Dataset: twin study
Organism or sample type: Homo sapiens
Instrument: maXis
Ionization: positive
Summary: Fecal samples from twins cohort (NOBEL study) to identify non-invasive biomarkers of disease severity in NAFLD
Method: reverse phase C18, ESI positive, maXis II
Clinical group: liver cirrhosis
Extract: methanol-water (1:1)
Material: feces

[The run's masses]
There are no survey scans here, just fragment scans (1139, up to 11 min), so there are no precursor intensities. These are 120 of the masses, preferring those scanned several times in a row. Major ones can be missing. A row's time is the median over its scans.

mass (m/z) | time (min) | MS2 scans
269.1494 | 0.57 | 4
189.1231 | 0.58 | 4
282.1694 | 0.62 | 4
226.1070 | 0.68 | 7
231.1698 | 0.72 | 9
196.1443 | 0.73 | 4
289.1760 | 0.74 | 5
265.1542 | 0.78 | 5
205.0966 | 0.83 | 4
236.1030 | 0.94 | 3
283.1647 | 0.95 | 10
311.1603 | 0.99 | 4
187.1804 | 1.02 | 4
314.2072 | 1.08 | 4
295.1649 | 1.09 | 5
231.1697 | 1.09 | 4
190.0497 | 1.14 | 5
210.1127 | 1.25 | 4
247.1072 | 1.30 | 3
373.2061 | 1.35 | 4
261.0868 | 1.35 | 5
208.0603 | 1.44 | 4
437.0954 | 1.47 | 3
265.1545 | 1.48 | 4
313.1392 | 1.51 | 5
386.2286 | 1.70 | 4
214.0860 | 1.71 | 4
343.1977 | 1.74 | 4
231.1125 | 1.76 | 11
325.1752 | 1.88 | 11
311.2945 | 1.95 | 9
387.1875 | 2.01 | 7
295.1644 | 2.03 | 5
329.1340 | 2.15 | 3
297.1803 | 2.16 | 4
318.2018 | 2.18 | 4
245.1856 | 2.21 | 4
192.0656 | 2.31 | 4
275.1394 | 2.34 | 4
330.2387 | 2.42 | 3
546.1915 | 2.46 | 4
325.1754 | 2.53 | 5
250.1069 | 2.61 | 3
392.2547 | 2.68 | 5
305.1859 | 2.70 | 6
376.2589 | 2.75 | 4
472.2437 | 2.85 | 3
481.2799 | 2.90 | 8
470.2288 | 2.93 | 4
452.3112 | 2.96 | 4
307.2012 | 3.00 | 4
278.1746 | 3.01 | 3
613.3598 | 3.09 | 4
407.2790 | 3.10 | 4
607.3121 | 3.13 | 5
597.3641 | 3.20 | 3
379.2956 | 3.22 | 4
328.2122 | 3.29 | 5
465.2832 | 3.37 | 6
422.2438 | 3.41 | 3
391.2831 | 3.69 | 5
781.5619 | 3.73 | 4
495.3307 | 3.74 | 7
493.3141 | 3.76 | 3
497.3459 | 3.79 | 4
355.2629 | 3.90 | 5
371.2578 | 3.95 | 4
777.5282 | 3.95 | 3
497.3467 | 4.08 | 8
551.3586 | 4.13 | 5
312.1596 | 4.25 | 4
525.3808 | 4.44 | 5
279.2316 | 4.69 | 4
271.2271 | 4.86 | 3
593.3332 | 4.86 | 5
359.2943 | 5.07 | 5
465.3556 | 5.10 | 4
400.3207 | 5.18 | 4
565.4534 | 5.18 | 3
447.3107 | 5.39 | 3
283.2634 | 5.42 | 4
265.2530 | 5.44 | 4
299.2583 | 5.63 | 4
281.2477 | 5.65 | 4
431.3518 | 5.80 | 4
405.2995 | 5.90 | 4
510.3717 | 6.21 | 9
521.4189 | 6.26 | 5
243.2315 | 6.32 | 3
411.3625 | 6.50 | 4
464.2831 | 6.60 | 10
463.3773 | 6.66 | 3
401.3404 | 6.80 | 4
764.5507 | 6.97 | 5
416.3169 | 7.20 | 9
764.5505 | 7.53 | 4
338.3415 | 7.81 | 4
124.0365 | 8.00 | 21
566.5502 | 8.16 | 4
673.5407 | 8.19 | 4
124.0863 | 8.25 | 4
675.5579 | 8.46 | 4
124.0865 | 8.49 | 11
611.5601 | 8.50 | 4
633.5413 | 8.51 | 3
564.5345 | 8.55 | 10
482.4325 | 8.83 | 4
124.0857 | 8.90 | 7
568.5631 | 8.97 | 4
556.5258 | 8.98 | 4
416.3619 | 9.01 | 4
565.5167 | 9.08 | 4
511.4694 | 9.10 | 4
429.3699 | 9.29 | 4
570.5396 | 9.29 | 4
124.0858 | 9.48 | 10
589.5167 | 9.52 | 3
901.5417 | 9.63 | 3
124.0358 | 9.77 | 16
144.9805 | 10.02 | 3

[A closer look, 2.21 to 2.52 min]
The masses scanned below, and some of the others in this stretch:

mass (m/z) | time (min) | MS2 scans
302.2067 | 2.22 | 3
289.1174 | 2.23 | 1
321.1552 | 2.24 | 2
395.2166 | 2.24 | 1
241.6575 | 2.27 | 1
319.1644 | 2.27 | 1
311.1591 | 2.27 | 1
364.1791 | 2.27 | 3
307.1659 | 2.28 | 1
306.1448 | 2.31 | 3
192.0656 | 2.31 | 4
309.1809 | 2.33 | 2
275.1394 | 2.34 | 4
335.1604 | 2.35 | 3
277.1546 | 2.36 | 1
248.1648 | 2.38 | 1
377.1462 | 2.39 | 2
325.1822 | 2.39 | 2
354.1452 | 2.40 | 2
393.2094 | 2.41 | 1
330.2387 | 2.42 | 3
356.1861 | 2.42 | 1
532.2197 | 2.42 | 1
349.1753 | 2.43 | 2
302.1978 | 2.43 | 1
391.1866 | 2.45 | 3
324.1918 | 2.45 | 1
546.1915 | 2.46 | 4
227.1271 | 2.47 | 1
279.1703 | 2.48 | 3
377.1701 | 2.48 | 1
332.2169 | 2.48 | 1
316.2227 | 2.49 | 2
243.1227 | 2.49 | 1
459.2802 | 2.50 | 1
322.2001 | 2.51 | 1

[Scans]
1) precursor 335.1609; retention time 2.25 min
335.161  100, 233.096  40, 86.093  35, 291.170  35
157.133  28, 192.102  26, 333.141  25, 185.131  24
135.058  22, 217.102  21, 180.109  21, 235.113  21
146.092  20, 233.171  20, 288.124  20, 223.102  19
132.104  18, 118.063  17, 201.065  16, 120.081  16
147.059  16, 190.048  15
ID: Mass differences fit CO2 to 291.170. Low-mass fragments fit 120.081 C8H10N+. Formula: undetermined. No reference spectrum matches.

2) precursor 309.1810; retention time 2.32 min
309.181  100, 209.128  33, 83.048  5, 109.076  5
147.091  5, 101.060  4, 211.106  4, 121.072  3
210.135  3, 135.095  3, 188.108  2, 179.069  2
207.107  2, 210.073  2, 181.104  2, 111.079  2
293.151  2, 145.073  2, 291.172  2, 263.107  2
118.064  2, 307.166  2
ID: Likely formula C16H24N2O4 ([M+H]+, ion C16H25N2O4+). A better scan would help confirm this. (p = 0.75).
Annotated peaks: 309.181: C16H25N2O4+ precursor; 209.128: C11H17N2O2+; 179.069: C10H11O3+; 147.091: C9H11N2+; 118.064: C8H8N+; 111.079: C7H11O+; 109.076: C6H9N2+; 101.060: C5H9O2+

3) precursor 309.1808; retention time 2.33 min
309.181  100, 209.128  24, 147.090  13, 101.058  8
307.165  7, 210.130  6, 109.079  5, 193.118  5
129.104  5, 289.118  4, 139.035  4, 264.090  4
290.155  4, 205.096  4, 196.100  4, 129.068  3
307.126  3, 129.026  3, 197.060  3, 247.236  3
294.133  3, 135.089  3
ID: Best ion formula, uncertain: C16H25N2O4+. A better scan would help confirm this.

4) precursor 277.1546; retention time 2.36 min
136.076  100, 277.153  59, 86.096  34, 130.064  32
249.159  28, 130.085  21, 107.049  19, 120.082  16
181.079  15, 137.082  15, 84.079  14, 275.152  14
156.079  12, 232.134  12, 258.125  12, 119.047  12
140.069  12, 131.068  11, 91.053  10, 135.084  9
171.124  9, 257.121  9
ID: Likely formula C15H20N2O3 ([M+H]+, ion C15H21N2O3+).

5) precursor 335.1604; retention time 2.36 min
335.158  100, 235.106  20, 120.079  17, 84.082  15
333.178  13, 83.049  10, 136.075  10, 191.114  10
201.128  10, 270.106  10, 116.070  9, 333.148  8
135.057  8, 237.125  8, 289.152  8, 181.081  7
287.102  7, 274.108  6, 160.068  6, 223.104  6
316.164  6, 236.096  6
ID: Best ion formula, uncertain: C17H23N2O5+. A better scan would help confirm this.

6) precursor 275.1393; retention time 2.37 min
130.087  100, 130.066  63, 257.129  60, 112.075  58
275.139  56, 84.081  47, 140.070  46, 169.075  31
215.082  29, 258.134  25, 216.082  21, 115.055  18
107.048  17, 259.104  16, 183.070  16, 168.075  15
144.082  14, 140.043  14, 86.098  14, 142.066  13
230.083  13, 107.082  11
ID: Mass differences fit H2O to 257.129. Low-mass fragments fit 140.070 C7H10NO2+, 107.082 C3H11N2O2+. Formula: undetermined. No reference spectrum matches.

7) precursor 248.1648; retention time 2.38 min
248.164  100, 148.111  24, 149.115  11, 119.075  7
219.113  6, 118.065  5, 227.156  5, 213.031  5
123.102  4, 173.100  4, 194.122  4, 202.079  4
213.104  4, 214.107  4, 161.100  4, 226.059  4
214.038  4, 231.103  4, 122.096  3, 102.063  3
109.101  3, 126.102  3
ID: Best ion formula, uncertain: C15H22NO2+. A better scan would help confirm this.

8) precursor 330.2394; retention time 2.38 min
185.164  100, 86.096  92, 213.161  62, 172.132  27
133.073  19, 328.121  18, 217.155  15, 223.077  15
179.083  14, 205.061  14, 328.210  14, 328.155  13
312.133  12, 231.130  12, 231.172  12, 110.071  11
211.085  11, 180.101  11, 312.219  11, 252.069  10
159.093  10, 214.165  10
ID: Likely formula C16H31N3O4 ([M+H]+, ion C16H32N3O4+). A better scan would help confirm this. (p = 0.74).
Annotated peaks: 231.172: C14H21N3+•; 217.155: C10H21N2O3+; 185.164: C10H21N2O+; 180.101: C10H14NO2+; 172.132: C9H18NO2+; 110.071: C5H8N3+; 86.096: C5H12N+
Ranked candidates for C16H31N3O4 [M+H]+: Ile-Val-Val, CCC(C)C(N)C(=O)NC(C(=O)NC(C(=O)O)C(C)C)C(C)C (0.18); Leu-Val-Val, CC(C)CC(N)C(=O)NC(C(=O)NC(C(=O)O)C(C)C)C(C)C (0.07); Val-Ile-Val, CCC(C)C(NC(=O)C(N)C(C)C)C(=O)NC(C(=O)O)C(C)C (0.05); none of these (0.70)

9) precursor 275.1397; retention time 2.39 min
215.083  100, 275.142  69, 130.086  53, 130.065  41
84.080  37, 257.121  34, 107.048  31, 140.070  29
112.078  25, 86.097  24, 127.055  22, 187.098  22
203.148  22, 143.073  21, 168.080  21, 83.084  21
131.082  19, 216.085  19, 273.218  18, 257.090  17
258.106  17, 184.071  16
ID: Low-mass fragments fit 140.070 C7H10NO2+, 131.082 C5H11N2O2+, 130.086 C6H12NO2+, 130.065 C9H8N+, 127.055 C10H7+, 84.080 C5H10N+. Formula: undetermined. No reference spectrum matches.

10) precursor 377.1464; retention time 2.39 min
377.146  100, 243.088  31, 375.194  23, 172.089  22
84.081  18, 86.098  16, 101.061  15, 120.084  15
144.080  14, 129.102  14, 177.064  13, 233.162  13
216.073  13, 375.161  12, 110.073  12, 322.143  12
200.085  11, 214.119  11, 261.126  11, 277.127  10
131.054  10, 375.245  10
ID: Composition C17H21N4O6+; not identified further. A better scan would help confirm this.

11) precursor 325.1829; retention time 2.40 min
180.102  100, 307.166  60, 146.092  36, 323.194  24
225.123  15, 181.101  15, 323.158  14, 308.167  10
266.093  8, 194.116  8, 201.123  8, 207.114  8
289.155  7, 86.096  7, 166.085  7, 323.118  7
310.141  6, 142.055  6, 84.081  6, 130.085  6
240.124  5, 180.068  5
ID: Low-mass fragments fit 146.092 C5H12N3O2+, 86.096 C5H12N+, 84.081 C5H10N+. Formula: undetermined. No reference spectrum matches.

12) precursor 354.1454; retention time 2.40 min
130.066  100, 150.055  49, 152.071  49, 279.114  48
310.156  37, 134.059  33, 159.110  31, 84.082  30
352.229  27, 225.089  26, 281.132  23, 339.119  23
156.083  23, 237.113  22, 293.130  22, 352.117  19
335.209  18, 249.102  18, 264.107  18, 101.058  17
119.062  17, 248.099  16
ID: Best ion formula, uncertain: C19H20N3O4+. A better scan would help confirm this.

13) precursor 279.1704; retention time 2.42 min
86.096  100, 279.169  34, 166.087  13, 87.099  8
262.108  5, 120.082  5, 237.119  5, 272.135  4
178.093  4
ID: Likely formula C15H22N2O3 ([M+H]+, ion C15H23N2O3+). (p = 0.89).
Annotated peaks: 279.169: C15H23N2O3+ precursor; 166.087: C9H12NO2+; 86.096: C5H12N+
Ranked candidates for C15H22N2O3 [M+H]+: H-Leu-Phe-OH, CC(C)CC(N)C(=O)NC(Cc1ccccc1)C(=O)O (0.07); H-Ile-Phe, CCC(C)C(N)C(=O)NC(Cc1ccccc1)C(=O)O (0.05); none of these (0.88)

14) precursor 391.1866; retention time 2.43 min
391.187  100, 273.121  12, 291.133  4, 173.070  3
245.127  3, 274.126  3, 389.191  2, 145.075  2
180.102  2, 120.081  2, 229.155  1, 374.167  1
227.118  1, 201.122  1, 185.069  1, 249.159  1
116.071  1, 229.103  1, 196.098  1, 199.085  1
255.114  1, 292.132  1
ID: Low-mass fragments fit 116.071 C5H10NO2+. Formula: undetermined. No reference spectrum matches.

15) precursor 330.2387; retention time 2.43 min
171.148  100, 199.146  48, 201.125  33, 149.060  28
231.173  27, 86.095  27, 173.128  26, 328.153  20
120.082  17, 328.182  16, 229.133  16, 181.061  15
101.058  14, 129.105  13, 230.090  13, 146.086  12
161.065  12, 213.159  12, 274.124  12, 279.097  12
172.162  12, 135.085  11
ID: Best ion formula, uncertain: C16H32N3O4+. A better scan would help confirm this.

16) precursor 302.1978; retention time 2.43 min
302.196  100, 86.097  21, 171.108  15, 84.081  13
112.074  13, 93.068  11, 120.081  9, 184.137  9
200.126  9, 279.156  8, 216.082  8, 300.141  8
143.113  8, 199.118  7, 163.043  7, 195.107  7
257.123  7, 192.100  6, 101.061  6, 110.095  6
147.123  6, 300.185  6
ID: Low-mass fragments fit 84.081 C5H10N+. Formula: undetermined. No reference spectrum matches.

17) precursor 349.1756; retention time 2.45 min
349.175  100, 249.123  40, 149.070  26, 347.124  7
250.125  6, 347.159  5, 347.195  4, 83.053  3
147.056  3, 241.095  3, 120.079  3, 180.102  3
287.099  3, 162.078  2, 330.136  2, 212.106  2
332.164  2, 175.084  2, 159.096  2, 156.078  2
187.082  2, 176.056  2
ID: Tentative formulas, best first: C18H25N2O5+, score 0.12. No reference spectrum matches.

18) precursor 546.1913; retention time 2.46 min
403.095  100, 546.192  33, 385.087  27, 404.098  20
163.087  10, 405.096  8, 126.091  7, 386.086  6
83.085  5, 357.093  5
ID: Low-mass fragments fit 126.091 C7H12NO+, 83.085 C6H11+. Formula: undetermined. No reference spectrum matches.

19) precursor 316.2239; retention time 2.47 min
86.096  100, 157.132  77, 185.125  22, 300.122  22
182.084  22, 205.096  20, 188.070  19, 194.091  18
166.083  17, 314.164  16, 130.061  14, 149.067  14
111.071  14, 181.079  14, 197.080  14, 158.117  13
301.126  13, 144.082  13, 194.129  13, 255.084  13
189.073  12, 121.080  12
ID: Best ion formula, uncertain: C15H30N3O4+. A better scan would help confirm this. Some main peaks are unassigned, so the spectrum may be mixed.

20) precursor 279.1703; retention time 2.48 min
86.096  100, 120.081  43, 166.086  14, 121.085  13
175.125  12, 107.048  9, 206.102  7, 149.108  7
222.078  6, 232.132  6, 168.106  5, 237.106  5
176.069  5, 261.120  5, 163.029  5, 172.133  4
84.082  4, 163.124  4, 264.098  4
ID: Tentatively H-Ile-Phe, CCC(C)C(N)C(=O)NC(Cc1ccccc1)C(=O)O or a related isomer (C15H22N2O3, [M+H]+). (p = 0.58).
Annotated peaks: 232.132: C14H18NO2+; 172.133: C9H18NO2+; 166.086: C9H12NO2+; 120.081: C8H10N+; 107.048: C7H7O+; 86.096: C5H12N+
Ranked candidates for C15H22N2O3 [M+H]+: H-Ile-Phe, CCC(C)C(N)C(=O)NC(Cc1ccccc1)C(=O)O (0.14); H-Leu-Phe-OH, CC(C)CC(N)C(=O)NC(Cc1ccccc1)C(=O)O (0.13); none of these (0.73)

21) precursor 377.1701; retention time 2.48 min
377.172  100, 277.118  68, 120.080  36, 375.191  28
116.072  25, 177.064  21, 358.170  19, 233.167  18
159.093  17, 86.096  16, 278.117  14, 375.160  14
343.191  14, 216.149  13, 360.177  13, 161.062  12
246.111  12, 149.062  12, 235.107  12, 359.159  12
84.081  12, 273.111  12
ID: Mass differences fit H2O to 359.159. Low-mass fragments fit 120.080 C8H10N+, 86.096 C5H12N+, 84.081 C5H10N+. Formula: undetermined. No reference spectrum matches.

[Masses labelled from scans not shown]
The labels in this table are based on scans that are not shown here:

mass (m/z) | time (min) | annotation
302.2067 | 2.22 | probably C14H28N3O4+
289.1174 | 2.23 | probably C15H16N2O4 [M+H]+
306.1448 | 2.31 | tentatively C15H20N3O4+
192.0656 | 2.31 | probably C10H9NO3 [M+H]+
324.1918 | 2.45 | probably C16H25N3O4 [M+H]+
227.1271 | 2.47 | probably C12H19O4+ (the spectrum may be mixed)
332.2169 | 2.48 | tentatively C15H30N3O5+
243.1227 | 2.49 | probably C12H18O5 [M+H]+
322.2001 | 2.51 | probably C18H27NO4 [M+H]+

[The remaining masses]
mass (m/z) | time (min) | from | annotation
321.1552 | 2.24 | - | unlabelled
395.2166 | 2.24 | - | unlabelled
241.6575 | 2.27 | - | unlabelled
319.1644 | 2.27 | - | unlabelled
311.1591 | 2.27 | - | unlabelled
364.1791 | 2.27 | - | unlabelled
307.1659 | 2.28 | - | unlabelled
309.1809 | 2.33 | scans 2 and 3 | probably C16H24N2O4 [M+H]+
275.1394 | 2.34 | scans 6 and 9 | unlabelled
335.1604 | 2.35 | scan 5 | tentatively C17H23N2O5+
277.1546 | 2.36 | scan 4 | probably C15H20N2O3 [M+H]+
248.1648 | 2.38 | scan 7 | tentatively C15H22NO2+
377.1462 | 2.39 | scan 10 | probably C17H21N4O6+
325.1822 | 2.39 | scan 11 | unlabelled
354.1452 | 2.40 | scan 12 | tentatively C19H20N3O4+
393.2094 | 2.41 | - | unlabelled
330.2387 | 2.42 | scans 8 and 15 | probably C16H31N3O4 [M+H]+
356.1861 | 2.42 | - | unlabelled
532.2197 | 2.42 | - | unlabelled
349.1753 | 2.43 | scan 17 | unlabelled
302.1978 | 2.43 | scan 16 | unlabelled
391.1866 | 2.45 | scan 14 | unlabelled
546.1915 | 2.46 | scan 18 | unlabelled
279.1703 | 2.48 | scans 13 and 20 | tentatively H-Ile-Phe or an isomer, C15H22N2O3 [M+H]+
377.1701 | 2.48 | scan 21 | unlabelled
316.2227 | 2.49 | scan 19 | tentatively C15H30N3O4+ (the spectrum may be mixed)
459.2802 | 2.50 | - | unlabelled